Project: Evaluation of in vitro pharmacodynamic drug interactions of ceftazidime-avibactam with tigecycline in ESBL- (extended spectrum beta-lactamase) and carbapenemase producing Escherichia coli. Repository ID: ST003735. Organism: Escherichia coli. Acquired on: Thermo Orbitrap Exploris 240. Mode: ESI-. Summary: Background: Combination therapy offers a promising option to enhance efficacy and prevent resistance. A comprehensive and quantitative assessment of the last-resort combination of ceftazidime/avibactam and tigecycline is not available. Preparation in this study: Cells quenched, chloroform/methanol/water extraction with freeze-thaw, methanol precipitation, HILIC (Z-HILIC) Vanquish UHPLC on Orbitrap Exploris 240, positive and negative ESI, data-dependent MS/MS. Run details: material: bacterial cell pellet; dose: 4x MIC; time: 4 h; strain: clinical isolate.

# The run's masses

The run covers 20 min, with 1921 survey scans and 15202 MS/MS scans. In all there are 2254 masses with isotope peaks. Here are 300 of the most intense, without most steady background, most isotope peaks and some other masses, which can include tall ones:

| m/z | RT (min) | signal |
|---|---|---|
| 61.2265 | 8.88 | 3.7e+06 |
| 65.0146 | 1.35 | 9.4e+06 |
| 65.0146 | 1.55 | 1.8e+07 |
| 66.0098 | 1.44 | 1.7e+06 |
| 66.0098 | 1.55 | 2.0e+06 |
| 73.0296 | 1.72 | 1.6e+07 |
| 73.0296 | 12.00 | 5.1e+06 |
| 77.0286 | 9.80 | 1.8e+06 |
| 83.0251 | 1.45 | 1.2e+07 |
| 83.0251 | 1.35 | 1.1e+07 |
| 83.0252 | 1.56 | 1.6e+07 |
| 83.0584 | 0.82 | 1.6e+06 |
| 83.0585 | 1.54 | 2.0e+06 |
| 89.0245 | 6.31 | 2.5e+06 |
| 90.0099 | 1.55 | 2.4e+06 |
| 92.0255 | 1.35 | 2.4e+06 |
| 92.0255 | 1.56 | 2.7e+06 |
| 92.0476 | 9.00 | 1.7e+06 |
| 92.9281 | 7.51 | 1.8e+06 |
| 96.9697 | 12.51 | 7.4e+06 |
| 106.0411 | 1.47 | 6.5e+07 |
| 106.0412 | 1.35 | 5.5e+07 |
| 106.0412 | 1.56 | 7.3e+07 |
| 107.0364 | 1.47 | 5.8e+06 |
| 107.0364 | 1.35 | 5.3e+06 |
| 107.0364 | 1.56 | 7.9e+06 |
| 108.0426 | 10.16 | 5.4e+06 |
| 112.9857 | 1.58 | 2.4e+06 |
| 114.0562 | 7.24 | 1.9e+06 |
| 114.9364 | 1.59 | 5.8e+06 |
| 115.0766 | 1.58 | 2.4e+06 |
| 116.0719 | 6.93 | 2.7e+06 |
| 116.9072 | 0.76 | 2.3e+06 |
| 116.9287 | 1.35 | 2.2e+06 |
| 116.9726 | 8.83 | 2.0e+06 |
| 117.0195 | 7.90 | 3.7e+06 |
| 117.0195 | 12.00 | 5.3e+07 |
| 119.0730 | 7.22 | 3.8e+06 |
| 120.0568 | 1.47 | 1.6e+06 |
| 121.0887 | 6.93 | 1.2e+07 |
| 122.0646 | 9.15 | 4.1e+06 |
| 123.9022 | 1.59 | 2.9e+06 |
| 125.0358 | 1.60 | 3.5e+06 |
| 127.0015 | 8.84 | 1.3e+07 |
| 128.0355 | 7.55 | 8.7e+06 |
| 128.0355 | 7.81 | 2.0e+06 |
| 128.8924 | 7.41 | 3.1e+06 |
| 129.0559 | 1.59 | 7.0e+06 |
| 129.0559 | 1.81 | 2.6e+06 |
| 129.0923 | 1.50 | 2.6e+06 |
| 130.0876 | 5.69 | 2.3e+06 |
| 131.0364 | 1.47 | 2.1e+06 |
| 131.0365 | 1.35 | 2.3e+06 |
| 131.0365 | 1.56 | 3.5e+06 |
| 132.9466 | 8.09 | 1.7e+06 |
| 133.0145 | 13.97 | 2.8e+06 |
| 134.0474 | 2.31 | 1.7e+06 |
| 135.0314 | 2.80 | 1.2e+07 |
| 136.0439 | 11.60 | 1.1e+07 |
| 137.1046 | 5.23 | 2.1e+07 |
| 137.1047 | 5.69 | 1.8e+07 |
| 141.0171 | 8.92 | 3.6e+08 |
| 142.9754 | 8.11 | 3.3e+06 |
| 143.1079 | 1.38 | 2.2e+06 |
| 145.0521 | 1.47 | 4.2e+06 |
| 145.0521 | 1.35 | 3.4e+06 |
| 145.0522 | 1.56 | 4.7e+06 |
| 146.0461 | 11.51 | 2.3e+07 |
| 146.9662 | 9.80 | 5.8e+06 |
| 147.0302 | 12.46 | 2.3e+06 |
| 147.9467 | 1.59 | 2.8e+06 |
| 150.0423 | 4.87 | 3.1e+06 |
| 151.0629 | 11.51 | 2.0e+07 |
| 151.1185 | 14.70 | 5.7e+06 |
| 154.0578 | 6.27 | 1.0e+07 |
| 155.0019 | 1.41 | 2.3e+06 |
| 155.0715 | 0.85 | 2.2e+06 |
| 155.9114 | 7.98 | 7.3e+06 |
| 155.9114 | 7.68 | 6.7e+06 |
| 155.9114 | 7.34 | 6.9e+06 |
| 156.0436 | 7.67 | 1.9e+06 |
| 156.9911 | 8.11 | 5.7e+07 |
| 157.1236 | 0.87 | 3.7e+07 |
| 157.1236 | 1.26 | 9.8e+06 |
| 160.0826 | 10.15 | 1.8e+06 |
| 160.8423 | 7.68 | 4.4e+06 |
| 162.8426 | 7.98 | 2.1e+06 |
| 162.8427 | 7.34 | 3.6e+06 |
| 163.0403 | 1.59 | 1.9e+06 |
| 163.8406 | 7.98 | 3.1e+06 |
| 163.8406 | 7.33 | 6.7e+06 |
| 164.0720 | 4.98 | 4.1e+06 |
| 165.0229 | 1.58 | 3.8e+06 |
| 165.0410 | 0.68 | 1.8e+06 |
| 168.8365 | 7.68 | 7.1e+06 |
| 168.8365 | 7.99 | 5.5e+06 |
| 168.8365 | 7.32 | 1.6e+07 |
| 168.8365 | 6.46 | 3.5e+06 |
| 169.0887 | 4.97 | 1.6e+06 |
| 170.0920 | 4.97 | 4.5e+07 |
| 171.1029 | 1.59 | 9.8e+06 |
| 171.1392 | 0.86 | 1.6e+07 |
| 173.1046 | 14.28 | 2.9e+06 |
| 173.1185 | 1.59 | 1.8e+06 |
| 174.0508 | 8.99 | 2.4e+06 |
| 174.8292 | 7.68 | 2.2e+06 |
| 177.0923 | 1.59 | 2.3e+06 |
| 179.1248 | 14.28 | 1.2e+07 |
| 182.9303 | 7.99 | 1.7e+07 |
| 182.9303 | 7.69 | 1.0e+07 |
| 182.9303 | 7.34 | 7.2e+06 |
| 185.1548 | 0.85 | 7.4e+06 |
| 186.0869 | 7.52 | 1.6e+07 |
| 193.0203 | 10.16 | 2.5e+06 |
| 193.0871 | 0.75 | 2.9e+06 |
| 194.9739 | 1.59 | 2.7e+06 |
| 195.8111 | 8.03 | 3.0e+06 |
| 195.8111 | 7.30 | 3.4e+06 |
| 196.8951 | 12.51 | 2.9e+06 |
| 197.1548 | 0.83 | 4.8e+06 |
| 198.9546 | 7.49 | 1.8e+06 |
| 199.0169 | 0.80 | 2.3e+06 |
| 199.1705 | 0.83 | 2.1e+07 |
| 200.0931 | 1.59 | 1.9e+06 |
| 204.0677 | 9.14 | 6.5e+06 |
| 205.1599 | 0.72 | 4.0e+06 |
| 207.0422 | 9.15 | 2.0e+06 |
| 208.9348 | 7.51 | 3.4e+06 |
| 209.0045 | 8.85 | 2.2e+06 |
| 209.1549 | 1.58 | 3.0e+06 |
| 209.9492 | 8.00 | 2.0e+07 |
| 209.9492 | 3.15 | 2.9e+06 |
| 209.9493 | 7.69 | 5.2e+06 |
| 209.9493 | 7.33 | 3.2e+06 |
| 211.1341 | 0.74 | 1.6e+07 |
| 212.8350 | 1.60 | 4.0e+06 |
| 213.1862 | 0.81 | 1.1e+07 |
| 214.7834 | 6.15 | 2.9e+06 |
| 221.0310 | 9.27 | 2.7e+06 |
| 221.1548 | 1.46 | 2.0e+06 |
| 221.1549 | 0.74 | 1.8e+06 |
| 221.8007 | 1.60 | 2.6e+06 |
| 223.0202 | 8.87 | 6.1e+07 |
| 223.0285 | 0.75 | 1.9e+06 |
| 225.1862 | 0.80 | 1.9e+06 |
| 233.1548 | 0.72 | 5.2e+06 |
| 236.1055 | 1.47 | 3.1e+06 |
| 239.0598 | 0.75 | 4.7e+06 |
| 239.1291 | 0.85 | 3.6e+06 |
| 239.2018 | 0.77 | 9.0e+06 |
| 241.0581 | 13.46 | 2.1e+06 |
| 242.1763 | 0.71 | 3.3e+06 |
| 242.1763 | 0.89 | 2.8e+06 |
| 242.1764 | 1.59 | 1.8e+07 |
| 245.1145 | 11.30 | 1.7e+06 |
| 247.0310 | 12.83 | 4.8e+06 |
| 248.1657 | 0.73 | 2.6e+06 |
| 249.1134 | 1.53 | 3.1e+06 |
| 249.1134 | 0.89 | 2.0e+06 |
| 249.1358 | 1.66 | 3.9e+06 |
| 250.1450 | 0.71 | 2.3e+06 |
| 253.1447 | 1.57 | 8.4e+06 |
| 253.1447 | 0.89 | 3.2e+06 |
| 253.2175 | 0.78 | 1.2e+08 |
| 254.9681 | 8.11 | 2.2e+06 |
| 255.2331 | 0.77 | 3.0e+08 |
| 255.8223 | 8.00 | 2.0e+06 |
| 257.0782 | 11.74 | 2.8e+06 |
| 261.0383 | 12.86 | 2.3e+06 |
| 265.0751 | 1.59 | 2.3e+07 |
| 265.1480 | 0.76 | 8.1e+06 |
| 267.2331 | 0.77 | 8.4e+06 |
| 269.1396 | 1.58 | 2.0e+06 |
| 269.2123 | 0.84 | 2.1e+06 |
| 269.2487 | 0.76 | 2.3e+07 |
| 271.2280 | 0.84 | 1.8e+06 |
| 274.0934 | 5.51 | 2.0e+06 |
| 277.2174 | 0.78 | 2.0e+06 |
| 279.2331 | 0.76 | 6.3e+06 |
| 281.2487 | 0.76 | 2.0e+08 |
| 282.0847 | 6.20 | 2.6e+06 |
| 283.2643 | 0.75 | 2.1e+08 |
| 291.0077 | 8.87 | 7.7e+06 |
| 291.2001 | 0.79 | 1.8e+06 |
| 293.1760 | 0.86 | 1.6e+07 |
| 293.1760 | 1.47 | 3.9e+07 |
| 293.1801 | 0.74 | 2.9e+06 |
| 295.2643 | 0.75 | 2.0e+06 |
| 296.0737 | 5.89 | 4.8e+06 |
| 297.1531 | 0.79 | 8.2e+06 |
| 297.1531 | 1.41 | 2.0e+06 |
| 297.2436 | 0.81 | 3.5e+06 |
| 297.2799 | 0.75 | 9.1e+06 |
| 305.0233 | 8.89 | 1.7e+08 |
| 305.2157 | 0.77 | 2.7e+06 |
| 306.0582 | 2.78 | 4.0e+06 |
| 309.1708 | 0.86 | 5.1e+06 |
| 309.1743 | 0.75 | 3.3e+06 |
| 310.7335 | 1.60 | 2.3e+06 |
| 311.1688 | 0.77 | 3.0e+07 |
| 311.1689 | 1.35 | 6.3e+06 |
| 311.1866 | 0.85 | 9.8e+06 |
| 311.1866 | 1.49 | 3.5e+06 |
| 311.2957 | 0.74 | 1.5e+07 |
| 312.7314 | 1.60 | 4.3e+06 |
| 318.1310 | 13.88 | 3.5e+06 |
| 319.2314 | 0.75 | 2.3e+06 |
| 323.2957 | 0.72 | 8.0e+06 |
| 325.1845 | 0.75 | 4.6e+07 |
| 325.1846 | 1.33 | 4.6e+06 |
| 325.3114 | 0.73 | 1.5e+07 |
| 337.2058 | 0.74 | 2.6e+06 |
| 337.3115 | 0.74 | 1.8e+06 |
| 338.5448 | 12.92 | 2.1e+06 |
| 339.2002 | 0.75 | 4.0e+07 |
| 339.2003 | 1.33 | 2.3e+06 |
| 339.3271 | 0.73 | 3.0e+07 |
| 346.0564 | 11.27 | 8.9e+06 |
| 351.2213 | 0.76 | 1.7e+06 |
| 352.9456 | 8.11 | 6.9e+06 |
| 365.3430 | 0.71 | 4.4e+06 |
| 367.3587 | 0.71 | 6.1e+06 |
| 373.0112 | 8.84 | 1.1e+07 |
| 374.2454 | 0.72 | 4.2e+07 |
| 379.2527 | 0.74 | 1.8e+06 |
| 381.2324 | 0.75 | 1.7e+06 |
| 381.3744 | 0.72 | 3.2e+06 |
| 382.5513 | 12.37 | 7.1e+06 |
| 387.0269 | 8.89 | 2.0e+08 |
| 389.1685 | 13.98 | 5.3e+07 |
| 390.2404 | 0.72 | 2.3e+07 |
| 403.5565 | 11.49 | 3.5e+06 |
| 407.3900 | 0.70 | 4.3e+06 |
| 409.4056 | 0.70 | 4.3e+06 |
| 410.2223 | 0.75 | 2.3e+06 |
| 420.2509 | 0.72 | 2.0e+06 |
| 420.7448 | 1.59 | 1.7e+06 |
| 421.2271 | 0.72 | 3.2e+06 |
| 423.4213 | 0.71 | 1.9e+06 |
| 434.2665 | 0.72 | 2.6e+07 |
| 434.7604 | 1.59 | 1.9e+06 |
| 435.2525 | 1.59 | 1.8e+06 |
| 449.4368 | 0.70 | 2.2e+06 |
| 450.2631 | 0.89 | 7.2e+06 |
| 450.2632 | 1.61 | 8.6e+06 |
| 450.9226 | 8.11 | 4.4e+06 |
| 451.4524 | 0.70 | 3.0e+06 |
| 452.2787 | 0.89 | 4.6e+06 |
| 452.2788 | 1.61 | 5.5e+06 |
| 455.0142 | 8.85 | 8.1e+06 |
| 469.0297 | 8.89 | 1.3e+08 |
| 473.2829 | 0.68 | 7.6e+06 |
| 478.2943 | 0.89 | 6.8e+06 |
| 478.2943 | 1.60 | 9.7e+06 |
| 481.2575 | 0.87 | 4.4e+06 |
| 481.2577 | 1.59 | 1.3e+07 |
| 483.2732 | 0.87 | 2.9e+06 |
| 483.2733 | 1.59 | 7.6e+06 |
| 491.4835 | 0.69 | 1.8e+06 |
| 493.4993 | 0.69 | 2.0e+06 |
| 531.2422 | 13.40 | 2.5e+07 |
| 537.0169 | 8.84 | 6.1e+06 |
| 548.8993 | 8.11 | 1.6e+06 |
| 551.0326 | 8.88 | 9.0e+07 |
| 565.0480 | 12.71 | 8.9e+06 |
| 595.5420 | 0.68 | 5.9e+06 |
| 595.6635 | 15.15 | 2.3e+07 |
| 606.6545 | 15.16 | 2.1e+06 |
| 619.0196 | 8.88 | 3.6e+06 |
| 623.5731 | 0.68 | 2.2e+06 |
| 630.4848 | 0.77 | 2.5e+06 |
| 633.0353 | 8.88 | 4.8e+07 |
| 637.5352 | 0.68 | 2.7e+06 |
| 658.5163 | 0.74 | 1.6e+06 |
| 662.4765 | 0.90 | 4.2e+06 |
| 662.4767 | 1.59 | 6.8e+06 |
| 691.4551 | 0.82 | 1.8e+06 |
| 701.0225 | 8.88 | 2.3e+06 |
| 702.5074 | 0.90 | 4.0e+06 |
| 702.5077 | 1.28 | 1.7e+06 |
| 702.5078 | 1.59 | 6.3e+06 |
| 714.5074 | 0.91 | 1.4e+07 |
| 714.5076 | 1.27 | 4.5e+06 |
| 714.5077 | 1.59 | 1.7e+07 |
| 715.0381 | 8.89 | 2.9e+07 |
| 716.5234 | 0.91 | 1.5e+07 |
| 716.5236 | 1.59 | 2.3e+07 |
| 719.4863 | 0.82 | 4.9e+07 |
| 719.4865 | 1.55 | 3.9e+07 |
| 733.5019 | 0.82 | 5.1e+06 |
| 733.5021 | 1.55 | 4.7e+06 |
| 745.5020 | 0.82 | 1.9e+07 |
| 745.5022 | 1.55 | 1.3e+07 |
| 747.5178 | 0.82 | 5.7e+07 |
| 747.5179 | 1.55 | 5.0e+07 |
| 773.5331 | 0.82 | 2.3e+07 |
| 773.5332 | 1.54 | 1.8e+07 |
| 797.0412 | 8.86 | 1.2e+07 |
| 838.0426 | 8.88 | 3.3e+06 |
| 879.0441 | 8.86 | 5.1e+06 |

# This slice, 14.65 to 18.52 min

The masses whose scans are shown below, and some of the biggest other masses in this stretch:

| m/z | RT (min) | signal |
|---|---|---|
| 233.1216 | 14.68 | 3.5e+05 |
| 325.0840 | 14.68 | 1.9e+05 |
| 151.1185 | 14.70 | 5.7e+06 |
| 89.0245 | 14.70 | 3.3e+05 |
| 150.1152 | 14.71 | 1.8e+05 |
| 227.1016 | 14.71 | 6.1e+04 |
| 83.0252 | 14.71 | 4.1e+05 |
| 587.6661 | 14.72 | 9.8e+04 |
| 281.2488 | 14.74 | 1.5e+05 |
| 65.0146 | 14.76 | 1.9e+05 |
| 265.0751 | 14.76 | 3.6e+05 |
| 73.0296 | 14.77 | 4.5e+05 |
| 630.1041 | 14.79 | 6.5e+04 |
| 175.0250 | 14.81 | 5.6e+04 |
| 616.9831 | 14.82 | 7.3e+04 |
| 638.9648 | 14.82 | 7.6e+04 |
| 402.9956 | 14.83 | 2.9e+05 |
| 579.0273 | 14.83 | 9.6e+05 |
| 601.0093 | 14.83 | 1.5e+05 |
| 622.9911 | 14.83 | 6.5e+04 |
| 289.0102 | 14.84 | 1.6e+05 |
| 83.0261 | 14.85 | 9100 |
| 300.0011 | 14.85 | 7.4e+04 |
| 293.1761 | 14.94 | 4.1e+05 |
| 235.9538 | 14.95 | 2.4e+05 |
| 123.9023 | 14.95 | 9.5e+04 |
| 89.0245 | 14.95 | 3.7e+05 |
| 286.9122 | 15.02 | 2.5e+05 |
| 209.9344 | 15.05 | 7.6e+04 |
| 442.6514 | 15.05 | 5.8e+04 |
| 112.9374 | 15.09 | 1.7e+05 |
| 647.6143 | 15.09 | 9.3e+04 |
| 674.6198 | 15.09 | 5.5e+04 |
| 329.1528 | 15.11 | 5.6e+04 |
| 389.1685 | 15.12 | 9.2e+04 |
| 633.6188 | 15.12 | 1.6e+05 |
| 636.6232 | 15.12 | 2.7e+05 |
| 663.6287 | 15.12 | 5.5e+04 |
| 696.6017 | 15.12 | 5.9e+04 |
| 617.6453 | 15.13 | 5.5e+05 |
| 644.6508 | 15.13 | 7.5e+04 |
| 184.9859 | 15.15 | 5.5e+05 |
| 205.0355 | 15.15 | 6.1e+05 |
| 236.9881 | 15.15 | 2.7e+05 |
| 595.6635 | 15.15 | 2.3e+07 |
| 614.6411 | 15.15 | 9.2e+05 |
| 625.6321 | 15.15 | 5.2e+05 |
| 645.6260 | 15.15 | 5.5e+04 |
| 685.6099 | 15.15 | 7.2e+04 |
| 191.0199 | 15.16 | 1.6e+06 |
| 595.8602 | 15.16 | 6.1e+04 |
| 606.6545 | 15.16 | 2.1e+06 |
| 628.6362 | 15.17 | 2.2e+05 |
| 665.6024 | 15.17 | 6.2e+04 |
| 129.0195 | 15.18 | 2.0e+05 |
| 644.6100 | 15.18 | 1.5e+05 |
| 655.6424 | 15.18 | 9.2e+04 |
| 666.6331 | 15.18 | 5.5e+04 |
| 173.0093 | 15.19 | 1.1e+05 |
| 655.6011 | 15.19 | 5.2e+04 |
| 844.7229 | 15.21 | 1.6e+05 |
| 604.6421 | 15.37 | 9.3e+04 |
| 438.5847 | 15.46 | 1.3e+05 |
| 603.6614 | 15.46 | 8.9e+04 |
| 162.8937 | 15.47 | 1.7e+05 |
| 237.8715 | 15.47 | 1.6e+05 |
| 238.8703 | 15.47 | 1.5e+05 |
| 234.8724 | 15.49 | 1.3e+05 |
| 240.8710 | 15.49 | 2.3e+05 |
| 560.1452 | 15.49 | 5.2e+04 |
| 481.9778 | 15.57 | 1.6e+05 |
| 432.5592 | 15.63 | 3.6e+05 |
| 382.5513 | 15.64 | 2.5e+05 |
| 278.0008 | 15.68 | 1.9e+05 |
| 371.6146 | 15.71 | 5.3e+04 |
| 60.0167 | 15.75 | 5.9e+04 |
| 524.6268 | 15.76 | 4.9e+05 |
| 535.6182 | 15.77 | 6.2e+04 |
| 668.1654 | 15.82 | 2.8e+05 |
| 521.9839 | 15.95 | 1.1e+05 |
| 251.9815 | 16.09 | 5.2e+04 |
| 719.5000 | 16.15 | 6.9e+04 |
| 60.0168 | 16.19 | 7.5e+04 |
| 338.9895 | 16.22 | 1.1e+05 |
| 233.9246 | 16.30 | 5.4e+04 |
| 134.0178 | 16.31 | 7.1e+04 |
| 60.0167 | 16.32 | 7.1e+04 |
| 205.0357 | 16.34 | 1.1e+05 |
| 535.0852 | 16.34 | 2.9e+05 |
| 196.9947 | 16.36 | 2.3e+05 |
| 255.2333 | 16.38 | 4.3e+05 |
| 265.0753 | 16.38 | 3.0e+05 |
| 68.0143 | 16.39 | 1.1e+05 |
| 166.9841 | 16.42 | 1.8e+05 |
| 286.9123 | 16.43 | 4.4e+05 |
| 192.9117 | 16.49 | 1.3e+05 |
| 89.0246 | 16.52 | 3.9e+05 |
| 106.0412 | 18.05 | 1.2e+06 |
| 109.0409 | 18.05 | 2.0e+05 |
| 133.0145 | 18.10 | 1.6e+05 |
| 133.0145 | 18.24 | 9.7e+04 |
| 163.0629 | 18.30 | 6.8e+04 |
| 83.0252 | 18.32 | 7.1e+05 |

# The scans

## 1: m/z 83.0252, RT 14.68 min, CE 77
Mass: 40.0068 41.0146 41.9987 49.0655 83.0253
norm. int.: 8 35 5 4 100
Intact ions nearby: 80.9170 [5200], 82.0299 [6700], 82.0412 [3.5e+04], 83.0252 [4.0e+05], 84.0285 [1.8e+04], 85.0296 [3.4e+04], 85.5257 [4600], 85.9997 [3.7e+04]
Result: Ion C3H3N2O-, likely [M-H]- of C3H4N2O; structure open.
Candidates for C3H4N2O [M-H]-, with the chance of each:
  N-cyanoacetamide, CC(=O)NC#N: 0.32
  something else: 0.68
Fragment ions:
  m/z 41.9987 CNO- (C2H3N lost)
  m/z 83.0253 C3H3N2O- (precursor)

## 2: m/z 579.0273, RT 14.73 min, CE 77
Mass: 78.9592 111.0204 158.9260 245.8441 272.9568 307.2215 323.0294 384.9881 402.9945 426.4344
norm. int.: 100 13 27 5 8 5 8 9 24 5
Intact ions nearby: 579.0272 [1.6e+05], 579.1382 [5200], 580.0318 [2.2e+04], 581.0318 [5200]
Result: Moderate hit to Uridine 5'-diphosphoglucuronic acid, Oc1ccn(C2OC(COP(=O)(O)OP(=O)(O)OC3OC(C(=O)O)C(O)C(O)C3O)C(O)C2O)c(=O)n1; C15H22N2O18P2 as [M-H]-. The formula is firmer than the structure. Class: Nucleosides, nucleotides, and analogues / Pyrimidine nucleotides.
Fragment ions:
  m/z 78.9592 O3P-
  m/z 111.0204 C4H3N2O2-
  m/z 272.9568 C5H7O9P2-
  m/z 323.0294 C9H12N2O9P-
  m/z 384.9881 C14H11O9P2-
  m/z 402.9945 C9H13N2O12P2- (C6H8O6 lost)

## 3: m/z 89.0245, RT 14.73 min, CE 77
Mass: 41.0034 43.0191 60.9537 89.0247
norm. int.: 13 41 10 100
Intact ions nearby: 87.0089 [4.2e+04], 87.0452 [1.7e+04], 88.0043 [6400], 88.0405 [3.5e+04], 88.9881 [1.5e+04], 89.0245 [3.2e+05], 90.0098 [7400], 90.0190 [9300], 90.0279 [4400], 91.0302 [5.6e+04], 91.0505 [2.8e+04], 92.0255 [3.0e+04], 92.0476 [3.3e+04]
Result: Composition C3H5O3-; not identified further.
Fragment ions:
  m/z 41.0034 C2HO- (CH4O2 lost)
  m/z 43.0191 C2H3O- (CH2O2 lost)
  m/z 89.0247 C3H5O3- (precursor)

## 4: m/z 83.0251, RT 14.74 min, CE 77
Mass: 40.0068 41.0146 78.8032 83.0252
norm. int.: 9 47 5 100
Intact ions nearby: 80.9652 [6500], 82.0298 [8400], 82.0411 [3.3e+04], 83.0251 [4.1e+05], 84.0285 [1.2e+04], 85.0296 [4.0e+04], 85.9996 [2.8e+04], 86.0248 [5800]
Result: Ion C3H3N2O-, likely [M-H]- of C3H4N2O; structure open.
Candidates for C3H4N2O [M-H]-, with the chance of each:
  N-cyanoacetamide, CC(=O)NC#N: 0.45
  something else: 0.55

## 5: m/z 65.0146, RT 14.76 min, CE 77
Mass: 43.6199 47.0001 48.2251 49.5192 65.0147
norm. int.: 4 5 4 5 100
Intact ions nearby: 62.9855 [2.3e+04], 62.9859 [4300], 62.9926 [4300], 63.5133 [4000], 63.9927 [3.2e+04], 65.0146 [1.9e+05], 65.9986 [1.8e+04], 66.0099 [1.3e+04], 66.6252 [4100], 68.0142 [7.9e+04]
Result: Composition C3HN2-; not identified further. This scan alone may not settle the call.

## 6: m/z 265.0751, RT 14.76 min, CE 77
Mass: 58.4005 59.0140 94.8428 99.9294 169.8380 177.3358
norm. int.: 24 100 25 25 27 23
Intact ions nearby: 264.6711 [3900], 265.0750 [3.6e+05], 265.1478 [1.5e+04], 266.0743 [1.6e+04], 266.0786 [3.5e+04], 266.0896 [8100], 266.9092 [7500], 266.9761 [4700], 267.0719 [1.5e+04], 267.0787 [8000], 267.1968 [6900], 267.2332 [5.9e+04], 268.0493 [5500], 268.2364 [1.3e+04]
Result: Ion formula probably C10H17O6S-. Much of the strong signal is not assigned to this ion.

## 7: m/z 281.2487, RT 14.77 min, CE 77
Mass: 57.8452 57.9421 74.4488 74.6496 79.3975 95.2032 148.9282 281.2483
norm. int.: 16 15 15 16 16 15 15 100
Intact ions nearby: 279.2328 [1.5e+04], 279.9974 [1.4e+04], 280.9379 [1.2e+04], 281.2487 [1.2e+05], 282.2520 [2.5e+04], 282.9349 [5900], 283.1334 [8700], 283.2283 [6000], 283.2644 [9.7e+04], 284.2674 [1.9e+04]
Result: Composition C18H33O2-; not identified further. This scan alone may not settle the call. Much of the strong signal is not assigned to this ion.

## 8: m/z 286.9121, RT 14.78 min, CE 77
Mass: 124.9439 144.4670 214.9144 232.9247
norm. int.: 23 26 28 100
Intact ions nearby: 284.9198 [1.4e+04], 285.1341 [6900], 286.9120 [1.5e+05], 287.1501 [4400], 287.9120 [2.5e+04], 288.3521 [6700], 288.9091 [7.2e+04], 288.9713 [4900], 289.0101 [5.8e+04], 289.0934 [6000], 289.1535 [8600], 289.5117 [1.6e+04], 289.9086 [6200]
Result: Likely inorganic or metal-containing ion. This scan alone may not settle the call.

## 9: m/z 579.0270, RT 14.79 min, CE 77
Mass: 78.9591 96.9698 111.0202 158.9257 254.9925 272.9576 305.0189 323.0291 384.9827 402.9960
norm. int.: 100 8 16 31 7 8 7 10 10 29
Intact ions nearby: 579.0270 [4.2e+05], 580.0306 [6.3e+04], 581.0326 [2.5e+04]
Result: Putatively Uridine 5'-diphosphoglucuronic acid (C15H22N2O18P2, [M-H]-): O=c1nc(O)ccn1C1OC(COP(=O)(O)OP(=O)(O)OC2OC(C(=O)O)C(O)C(O)C2O)C(O)C1O A positional isomer or stereoisomer could give the same spectrum. Compound class: Nucleosides, nucleotides, and analogues > Pyrimidine nucleotides.
Fragment ions:
  m/z 78.9591 O3P-
  m/z 96.9698 H2O4P-
  m/z 111.0202 C4H3N2O2-
  m/z 272.9576 C5H7O9P2-
  m/z 305.0189 C9H10N2O8P-
  m/z 323.0291 C9H12N2O9P-
  m/z 384.9827 C10H10O14P- (C5H11N2O4P lost)
  m/z 402.9960 C9H13N2O12P2- (C6H8O6 lost)

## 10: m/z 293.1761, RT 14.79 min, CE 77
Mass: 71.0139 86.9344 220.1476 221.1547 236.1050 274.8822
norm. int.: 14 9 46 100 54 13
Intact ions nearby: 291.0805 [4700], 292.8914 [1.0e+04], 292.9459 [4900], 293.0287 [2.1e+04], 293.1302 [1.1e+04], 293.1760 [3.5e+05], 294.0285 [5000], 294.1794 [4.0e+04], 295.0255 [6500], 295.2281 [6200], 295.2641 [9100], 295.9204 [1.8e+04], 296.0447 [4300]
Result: Precursor ion composition C17H25O4-; no structure assigned.
Fragment ions:
  m/z 71.0139 C3H3O2-
  m/z 220.1476 C14H20O2-•
  m/z 221.1547 C14H21O2- (C3H4O2 lost)
  m/z 236.1050 C13H16O4-•

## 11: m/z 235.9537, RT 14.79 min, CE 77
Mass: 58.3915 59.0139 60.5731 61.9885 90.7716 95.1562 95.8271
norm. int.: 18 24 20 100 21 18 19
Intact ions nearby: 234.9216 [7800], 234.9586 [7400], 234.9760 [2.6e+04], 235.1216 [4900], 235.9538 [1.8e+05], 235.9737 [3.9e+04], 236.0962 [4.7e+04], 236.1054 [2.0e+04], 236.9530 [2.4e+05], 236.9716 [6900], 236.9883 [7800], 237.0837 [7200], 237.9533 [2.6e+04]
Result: Likely inorganic or metal-containing ion. This scan alone may not settle the call.

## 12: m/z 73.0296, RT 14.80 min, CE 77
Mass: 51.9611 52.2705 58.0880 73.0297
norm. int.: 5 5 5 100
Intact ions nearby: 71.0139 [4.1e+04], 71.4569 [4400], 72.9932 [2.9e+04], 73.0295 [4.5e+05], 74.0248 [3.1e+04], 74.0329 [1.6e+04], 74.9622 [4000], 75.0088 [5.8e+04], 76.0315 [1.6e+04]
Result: Composition C3H5O2-; not identified further. This scan alone may not settle the call.

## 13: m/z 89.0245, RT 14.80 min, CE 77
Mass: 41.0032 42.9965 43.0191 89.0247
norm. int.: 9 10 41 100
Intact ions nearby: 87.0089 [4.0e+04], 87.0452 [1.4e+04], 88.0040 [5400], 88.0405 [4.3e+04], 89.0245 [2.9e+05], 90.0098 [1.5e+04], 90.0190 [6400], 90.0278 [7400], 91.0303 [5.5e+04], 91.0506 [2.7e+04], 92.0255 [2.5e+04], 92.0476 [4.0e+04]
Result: Composition C3H5O3-; not identified further.
Fragment ions:
  m/z 41.0032 C2HO- (CH4O2 lost)
  m/z 43.0191 C2H3O- (CH2O2 lost)
  m/z 89.0247 C3H5O3- (precursor)

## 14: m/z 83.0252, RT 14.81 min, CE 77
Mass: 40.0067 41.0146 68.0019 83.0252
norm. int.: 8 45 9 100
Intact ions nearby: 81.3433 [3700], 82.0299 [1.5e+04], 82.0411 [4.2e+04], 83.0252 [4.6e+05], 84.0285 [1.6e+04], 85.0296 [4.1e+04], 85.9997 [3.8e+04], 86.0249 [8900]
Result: Ion C3H3N2O-, likely [M-H]- of C3H4N2O; structure open.
Candidates for C3H4N2O [M-H]-, with the chance of each:
  N-cyanoacetamide, CC(=O)NC#N: 0.43
  something else: 0.57
Fragment ions:
  m/z 68.0019 C2N2O-•
  m/z 83.0252 C3H3N2O- (precursor)

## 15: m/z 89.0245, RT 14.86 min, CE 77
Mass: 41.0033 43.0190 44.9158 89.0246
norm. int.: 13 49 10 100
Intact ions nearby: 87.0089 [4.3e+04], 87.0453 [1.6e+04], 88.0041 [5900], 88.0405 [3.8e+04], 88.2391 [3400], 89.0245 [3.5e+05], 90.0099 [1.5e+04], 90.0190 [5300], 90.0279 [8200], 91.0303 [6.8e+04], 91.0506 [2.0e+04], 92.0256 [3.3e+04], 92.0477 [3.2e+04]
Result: Composition C3H5O3-; not identified further.
Fragment ions:
  m/z 41.0033 C2HO- (CH4O2 lost)
  m/z 43.0190 C2H3O- (CH2O2 lost)
  m/z 89.0246 C3H5O3- (precursor)

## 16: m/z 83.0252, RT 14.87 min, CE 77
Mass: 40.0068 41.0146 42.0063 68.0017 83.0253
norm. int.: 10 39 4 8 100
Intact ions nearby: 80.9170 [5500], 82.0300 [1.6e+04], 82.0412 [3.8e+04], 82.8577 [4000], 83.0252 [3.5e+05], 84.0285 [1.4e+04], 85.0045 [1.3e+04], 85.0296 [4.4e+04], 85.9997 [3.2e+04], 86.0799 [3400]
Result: Ion C3H3N2O-, likely [M-H]- of C3H4N2O; structure open.
Candidates for C3H4N2O [M-H]-, with the chance of each:
  N-cyanoacetamide, CC(=O)NC#N: 0.43
  something else: 0.57
Fragment ions:
  m/z 68.0017 C2N2O-•
  m/z 83.0253 C3H3N2O- (precursor)

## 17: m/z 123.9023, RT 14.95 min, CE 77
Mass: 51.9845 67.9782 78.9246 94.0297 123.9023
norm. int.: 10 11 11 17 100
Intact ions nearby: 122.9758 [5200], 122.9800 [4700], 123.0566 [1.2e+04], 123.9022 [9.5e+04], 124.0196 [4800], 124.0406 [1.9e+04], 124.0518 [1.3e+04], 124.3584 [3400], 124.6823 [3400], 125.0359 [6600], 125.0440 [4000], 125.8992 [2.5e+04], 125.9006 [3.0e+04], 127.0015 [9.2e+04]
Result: Likely inorganic or metal-containing ion.

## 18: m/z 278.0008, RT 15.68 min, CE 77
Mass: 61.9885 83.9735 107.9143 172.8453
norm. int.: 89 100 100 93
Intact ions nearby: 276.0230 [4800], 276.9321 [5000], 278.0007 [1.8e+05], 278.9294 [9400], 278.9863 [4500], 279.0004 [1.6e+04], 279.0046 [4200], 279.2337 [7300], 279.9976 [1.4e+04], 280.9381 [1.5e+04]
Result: Likely inorganic or metal-containing ion.

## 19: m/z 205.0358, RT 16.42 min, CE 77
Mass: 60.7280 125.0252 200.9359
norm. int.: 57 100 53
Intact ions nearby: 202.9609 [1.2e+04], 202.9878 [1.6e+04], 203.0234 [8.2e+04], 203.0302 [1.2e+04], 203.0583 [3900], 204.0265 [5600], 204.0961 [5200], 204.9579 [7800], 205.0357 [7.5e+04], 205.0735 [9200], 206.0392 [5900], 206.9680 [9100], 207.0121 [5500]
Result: Composition C7H9O7-; not identified further. This scan alone may not settle the call. Much of the strong signal is not assigned to this ion.

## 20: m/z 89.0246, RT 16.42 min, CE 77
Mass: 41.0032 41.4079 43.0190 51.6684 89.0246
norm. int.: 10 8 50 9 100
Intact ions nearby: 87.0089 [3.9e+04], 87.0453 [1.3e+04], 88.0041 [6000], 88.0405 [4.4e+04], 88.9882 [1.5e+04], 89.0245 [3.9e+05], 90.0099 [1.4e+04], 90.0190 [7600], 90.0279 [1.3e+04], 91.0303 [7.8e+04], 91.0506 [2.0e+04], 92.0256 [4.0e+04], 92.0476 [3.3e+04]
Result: Composition C3H5O3-; not identified further.
Fragment ions:
  m/z 41.0032 C2HO- (CH4O2 lost)
  m/z 43.0190 C2H3O- (CH2O2 lost)
  m/z 89.0246 C3H5O3- (precursor)

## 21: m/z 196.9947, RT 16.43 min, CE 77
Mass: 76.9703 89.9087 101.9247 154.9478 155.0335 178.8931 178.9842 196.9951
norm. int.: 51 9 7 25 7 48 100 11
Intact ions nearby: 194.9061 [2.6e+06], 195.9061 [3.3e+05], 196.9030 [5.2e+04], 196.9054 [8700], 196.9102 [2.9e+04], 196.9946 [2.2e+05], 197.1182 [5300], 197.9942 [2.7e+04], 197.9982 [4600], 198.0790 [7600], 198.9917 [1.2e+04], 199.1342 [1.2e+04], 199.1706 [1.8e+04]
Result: Likely inorganic or metal-containing ion.

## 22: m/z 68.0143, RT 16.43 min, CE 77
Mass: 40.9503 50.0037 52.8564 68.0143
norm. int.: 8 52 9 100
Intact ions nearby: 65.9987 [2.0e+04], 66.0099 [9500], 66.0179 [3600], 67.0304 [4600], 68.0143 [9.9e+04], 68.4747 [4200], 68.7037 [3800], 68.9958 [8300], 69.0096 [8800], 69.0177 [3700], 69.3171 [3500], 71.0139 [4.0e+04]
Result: Ion C3H2NO-, likely [M-H]- of C3H3NO; structure open.
Candidates for C3H3NO [M-H]-, with the chance of each:
  2-aminocycloprop-2-en-1-one, Nc1cc1=O: 0.04
  Propiolamide, C#CC(N)=O: 0.04
  3-oxopropanenitrile, N#CCC=O: 0.03
  something else: 0.89
Fragment ions:
  m/z 50.0037 C3N- (H2O lost)
  m/z 68.0143 C3H2NO- (precursor)

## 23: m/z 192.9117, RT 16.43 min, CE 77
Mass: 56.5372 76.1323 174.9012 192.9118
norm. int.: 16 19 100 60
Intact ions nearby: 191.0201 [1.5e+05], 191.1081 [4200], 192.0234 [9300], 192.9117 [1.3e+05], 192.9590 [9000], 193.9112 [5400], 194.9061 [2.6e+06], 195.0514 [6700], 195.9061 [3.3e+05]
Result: Likely inorganic or metal-containing ion. This scan alone may not settle the call.

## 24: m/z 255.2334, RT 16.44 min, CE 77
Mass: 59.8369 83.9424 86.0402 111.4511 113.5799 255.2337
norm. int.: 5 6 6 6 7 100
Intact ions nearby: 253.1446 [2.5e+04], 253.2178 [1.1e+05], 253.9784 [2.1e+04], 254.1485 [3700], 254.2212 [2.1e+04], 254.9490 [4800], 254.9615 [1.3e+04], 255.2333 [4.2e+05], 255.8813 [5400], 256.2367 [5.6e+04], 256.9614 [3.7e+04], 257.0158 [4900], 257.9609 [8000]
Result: Composition C16H31O2-; not identified further. This scan alone may not settle the call.

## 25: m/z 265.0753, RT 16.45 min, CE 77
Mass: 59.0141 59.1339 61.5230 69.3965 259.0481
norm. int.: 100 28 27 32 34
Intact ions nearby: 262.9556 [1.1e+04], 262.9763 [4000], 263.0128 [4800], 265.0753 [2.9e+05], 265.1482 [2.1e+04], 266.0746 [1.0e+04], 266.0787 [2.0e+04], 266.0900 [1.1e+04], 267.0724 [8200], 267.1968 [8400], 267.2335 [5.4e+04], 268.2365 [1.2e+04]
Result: Ion formula probably C10H17O6S-. This scan alone may not settle the call. Much of the strong signal is not assigned to this ion.

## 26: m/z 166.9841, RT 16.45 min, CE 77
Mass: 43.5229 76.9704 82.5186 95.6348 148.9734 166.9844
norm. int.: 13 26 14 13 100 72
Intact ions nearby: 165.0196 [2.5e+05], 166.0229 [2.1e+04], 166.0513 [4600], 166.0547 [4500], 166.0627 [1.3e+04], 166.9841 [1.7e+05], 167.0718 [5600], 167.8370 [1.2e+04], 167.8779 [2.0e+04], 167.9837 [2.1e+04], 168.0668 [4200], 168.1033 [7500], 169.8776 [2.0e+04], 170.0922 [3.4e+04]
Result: Likely inorganic or metal-containing ion.

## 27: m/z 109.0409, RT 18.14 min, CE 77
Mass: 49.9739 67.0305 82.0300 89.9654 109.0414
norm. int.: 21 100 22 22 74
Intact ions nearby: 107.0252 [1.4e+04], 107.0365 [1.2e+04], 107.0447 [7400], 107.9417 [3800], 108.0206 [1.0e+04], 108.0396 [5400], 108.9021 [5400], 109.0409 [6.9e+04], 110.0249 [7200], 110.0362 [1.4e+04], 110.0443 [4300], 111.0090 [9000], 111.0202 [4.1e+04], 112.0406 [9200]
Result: Ion C5H5N2O-, likely [M-H]- of C5H6N2O; structure open.
Candidates for C5H6N2O [M-H]-, with the chance of each:
  1-Acetylimidazole, CC(=O)n1ccnc1: 0.10
  C1=CC2OC2C=NN1 (in silico): 0.07
  something else: 0.83
Fragment ions:
  m/z 67.0305 C3H3N2- (C2H2O lost)
  m/z 82.0300 C4H4NO- (HCN lost)
  m/z 109.0414 C5H5N2O- (precursor)

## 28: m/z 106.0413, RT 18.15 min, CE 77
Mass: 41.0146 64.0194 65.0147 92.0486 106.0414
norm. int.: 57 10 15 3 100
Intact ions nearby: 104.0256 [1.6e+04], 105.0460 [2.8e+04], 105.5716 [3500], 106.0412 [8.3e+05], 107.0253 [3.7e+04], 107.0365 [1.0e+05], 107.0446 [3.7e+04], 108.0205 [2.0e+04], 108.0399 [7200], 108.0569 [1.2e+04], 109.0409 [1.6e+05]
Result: Ion C5H4N3-, likely [M-H]- of C5H5N3; structure open.
Candidates for C5H5N3 [M-H]-, with the chance of each:
  5-ethynyl-1H-imidazol-2-amine, C#Cc1cnc(N)[nH]1: 0.10
  CC(CC#N)=NC#N (in silico): 0.04
  something else: 0.86
Fragment ions:
  m/z 64.0194 C4H2N- (CH2N2 lost)
  m/z 65.0147 C3HN2- (C2H3N lost)
  m/z 106.0414 C5H4N3- (precursor)

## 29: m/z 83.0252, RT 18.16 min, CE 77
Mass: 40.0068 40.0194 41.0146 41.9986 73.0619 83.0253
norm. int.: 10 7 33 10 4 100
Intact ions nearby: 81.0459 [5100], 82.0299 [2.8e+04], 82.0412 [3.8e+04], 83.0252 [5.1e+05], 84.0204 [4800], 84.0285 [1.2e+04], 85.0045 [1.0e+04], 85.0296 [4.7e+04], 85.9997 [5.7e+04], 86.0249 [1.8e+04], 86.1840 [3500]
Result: Composition C3H3N2O-; not identified further.
Fragment ions:
  m/z 40.0194 C2H2N- (HNCO lost)
  m/z 41.9986 CNO- (C2H3N lost)
  m/z 83.0253 C3H3N2O- (precursor)

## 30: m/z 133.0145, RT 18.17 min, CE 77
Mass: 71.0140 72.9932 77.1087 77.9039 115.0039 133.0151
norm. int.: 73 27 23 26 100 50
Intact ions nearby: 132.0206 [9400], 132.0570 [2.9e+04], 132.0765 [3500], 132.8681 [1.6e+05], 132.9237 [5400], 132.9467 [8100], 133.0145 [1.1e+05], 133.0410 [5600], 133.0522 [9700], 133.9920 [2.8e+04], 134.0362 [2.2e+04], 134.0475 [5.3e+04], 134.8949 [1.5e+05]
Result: Composition C4H5O5-; not identified further.
Fragment ions:
  m/z 71.0140 C3H3O2- (CH2O3 lost)
  m/z 72.9932 C2HO3- (C2H4O2 lost)
  m/z 115.0039 C4H3O4- (H2O lost)
  m/z 133.0151 C4H5O5- (precursor)

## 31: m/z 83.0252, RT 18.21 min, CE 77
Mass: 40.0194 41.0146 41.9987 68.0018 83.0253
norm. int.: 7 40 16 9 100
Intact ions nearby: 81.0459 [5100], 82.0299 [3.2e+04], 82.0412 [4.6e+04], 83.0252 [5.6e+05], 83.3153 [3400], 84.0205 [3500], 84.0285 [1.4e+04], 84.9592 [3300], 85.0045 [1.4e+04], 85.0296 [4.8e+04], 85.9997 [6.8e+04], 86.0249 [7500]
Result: Ion C3H3N2O-, likely [M-H]- of C3H4N2O; structure open.
Candidates for C3H4N2O [M-H]-, with the chance of each:
  N-cyanoacetamide, CC(=O)NC#N: 0.31
  something else: 0.69
Fragment ions:
  m/z 40.0194 C2H2N- (HNCO lost)
  m/z 41.9987 CNO- (C2H3N lost)
  m/z 68.0018 C2N2O-•
  m/z 83.0253 C3H3N2O- (precursor)

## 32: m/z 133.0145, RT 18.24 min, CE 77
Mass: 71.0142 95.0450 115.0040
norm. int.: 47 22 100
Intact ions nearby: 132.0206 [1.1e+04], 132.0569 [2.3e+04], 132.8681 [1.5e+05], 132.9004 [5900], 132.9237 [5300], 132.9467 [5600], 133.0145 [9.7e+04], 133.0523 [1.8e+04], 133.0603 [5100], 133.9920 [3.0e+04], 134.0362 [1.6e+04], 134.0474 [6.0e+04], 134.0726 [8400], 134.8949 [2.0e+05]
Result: Composition C4H5O5-; not identified further.
Fragment ions:
  m/z 71.0142 C3H3O2- (CH2O3 lost)
  m/z 115.0040 C4H3O4- (H2O lost)

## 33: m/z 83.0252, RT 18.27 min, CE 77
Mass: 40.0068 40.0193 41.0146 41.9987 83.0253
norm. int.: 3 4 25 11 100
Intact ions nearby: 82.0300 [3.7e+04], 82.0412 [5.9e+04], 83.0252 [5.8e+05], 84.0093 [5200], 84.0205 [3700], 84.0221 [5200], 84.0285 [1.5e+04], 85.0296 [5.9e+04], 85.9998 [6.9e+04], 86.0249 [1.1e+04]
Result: Ion C3H3N2O-, likely [M-H]- of C3H4N2O; structure open.
Candidates for C3H4N2O [M-H]-, with the chance of each:
  N-cyanoacetamide, CC(=O)NC#N: 0.31
  something else: 0.69
Fragment ions:
  m/z 40.0193 C2H2N- (HNCO lost)
  m/z 41.9987 CNO- (C2H3N lost)
  m/z 83.0253 C3H3N2O- (precursor)

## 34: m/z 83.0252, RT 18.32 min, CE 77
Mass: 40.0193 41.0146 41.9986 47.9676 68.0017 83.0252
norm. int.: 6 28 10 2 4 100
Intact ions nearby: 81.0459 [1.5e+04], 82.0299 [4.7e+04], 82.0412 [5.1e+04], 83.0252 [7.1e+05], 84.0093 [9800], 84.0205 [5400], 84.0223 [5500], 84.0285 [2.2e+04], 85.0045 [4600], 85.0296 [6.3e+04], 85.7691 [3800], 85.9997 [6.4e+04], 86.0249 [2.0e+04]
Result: Ion C3H3N2O-, likely [M-H]- of C3H4N2O; structure open.
Candidates for C3H4N2O [M-H]-, with the chance of each:
  N-cyanoacetamide, CC(=O)NC#N: 0.31
  something else: 0.69
Fragment ions:
  m/z 40.0193 C2H2N- (HNCO lost)
  m/z 41.9986 CNO- (C2H3N lost)
  m/z 68.0017 C2N2O-•
  m/z 83.0252 C3H3N2O- (precursor)

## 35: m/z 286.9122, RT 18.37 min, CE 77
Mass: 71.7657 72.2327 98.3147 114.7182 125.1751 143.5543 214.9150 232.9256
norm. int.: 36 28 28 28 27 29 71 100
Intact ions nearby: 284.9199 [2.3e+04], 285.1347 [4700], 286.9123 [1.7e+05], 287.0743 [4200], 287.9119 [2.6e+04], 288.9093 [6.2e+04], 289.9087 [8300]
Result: Likely inorganic or metal-containing ion. This scan alone may not settle the call.

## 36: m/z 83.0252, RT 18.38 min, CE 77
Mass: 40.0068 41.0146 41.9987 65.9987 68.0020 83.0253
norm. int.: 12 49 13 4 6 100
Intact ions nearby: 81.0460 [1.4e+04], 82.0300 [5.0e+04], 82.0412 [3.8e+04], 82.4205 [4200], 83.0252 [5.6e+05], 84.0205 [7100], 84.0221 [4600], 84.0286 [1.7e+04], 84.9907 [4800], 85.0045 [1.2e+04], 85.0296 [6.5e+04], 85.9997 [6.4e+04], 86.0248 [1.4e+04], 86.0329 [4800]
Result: Ion C3H3N2O-, likely [M-H]- of C3H4N2O; structure open.
Candidates for C3H4N2O [M-H]-, with the chance of each:
  N-cyanoacetamide, CC(=O)NC#N: 0.43
  something else: 0.57
Fragment ions:
  m/z 41.9987 CNO- (C2H3N lost)
  m/z 65.9987 C3NO- (NH3 lost)
  m/z 68.0020 C2N2O-•
  m/z 83.0253 C3H3N2O- (precursor)

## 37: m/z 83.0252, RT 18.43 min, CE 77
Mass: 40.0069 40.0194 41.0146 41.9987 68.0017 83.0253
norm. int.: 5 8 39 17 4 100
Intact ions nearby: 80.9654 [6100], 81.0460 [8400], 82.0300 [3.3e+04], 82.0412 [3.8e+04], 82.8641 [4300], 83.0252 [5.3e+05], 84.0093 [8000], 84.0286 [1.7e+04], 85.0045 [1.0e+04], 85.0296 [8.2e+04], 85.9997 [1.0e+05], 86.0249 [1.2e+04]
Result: Ion C3H3N2O-, likely [M-H]- of C3H4N2O; structure open.
Candidates for C3H4N2O [M-H]-, with the chance of each:
  N-cyanoacetamide, CC(=O)NC#N: 0.31
  something else: 0.69
Fragment ions:
  m/z 40.0194 C2H2N- (HNCO lost)
  m/z 41.9987 CNO- (C2H3N lost)
  m/z 68.0017 C2N2O-•
  m/z 83.0253 C3H3N2O- (precursor)

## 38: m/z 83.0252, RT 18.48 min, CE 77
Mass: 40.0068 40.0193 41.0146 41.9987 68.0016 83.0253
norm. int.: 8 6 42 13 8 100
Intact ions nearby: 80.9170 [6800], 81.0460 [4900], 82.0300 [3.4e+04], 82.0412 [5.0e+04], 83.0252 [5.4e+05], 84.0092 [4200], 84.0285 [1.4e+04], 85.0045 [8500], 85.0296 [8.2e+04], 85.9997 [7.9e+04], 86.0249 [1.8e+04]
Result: Ion C3H3N2O-, likely [M-H]- of C3H4N2O; structure open.
Candidates for C3H4N2O [M-H]-, with the chance of each:
  N-cyanoacetamide, CC(=O)NC#N: 0.31
  something else: 0.69
Fragment ions:
  m/z 40.0193 C2H2N- (HNCO lost)
  m/z 41.9987 CNO- (C2H3N lost)
  m/z 68.0016 C2N2O-•
  m/z 83.0253 C3H3N2O- (precursor)

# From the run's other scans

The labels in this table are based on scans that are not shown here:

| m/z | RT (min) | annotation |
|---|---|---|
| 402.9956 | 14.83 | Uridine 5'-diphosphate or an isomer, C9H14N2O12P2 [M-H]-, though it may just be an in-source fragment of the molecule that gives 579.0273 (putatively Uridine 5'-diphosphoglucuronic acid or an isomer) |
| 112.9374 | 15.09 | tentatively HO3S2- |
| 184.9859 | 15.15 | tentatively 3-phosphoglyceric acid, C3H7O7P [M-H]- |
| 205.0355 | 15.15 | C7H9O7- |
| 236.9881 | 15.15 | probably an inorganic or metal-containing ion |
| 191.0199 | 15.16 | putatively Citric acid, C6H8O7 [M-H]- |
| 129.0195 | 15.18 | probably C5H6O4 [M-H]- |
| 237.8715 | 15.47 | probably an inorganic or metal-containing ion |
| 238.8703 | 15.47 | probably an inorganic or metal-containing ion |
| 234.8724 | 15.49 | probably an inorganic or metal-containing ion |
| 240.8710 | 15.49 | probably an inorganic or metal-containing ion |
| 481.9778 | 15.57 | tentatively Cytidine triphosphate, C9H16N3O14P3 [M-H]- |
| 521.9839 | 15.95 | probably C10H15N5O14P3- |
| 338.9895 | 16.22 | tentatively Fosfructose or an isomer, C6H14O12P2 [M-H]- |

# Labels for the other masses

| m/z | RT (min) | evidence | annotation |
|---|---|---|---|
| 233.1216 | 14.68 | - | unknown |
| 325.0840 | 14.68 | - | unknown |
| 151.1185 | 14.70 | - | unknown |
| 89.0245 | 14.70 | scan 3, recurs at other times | C3H5O3- (perhaps background, or a peak's tail) |
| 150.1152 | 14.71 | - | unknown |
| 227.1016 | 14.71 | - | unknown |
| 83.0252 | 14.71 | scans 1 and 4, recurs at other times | probably C3H4N2O [M-H]- (perhaps background, or a peak's tail) |
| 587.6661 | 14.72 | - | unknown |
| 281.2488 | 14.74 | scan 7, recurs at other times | probably C18H33O2- (the spectrum may be mixed) (perhaps background, or a peak's tail) |
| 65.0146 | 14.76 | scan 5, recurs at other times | probably C3HN2- (perhaps background, or a peak's tail) |
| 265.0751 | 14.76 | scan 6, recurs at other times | tentatively C10H17O6S- (the spectrum may be mixed) (perhaps background, or a peak's tail) |
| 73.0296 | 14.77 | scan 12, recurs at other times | probably C3H5O2- (perhaps background, or a peak's tail) |
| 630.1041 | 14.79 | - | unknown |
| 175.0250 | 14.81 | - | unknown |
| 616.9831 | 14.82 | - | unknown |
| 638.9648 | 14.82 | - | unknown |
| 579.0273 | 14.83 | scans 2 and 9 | putatively Uridine 5'-diphosphoglucuronic acid or an isomer, C15H22N2O18P2 [M-H]- |
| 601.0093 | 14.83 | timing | probably [M+Na-2H]- of the molecule that gives 579.0273 (putatively Uridine 5'-diphosphoglucuronic acid or an isomer) |
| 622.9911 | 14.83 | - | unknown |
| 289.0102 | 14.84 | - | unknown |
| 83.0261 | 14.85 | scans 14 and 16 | probably C3H4N2O [M-H]- |
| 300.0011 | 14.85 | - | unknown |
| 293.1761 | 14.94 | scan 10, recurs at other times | C17H25O4- (perhaps background, or a peak's tail) |
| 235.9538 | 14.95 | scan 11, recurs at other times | probably an inorganic or metal-containing ion (perhaps background, or a peak's tail) |
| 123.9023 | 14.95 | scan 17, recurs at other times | probably an inorganic or metal-containing ion (perhaps background, or a peak's tail) |
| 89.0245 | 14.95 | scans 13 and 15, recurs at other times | C3H5O3- (perhaps background, or a peak's tail) |
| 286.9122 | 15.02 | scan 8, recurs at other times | probably an inorganic or metal-containing ion (perhaps background, or a peak's tail) |
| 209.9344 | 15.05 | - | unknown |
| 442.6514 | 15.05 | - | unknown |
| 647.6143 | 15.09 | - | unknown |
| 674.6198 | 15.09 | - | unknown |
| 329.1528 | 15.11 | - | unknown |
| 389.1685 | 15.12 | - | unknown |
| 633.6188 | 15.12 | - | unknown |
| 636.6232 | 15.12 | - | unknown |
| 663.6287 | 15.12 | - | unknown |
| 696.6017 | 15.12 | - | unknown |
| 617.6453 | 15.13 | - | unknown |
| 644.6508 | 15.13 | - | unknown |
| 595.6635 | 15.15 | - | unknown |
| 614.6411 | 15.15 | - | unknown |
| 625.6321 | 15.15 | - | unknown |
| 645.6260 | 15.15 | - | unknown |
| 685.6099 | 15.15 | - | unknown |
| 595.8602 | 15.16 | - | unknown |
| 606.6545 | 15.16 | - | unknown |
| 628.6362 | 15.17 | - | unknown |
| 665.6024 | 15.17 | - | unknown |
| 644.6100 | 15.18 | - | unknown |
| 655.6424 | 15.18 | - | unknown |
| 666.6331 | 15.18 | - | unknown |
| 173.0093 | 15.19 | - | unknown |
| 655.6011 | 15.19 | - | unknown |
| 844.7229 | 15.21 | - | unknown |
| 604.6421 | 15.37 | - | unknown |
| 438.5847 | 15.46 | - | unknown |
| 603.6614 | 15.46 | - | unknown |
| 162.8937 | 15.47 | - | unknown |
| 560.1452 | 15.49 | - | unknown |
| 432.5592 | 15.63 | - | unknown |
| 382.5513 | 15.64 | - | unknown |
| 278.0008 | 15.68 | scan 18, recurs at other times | probably an inorganic or metal-containing ion (perhaps background, or a peak's tail) |
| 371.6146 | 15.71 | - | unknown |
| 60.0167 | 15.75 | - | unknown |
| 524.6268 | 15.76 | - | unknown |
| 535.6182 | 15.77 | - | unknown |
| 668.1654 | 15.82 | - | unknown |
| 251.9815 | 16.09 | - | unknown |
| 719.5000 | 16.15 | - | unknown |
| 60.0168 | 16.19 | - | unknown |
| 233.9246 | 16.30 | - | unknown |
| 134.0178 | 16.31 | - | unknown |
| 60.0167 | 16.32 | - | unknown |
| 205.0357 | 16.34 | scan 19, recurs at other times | probably C7H9O7- (the spectrum may be mixed) (perhaps background, or a peak's tail) |
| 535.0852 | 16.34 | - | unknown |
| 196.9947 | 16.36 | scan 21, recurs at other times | probably an inorganic or metal-containing ion (perhaps background, or a peak's tail) |
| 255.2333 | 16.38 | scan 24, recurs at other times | probably C16H31O2- (perhaps background, or a peak's tail) |
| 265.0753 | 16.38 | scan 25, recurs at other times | tentatively C10H17O6S- (the spectrum may be mixed) (perhaps background, or a peak's tail) |
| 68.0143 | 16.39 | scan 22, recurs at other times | probably C3H3NO [M-H]- (perhaps background, or a peak's tail) |
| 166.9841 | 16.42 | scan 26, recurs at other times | probably an inorganic or metal-containing ion (perhaps background, or a peak's tail) |
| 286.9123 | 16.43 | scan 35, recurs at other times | probably an inorganic or metal-containing ion (perhaps background, or a peak's tail) |
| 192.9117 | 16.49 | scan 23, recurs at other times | probably an inorganic or metal-containing ion (perhaps background, or a peak's tail) |
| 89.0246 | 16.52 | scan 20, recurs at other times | C3H5O3- (perhaps background, or a peak's tail) |
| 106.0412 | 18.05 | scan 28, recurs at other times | probably C5H5N3 [M-H]- (perhaps background, or a peak's tail) |
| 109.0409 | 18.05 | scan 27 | probably C5H6N2O [M-H]- |
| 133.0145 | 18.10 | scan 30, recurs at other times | C4H5O5- (perhaps background, or a peak's tail) |
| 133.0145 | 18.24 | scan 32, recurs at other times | C4H5O5- (perhaps background, or a peak's tail) |
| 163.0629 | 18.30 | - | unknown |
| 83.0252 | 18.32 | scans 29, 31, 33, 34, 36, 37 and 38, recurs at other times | probably C3H4N2O [M-H]- (perhaps background, or a peak's tail) |

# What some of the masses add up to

- At 14.83 min, 2 masses probably come from one molecule, putatively Uridine 5'-diphosphoglucuronic acid or an isomer (C15H22N2O18P2): 579.0273 [M-H]- and 601.0093 [M+Na-2H]-.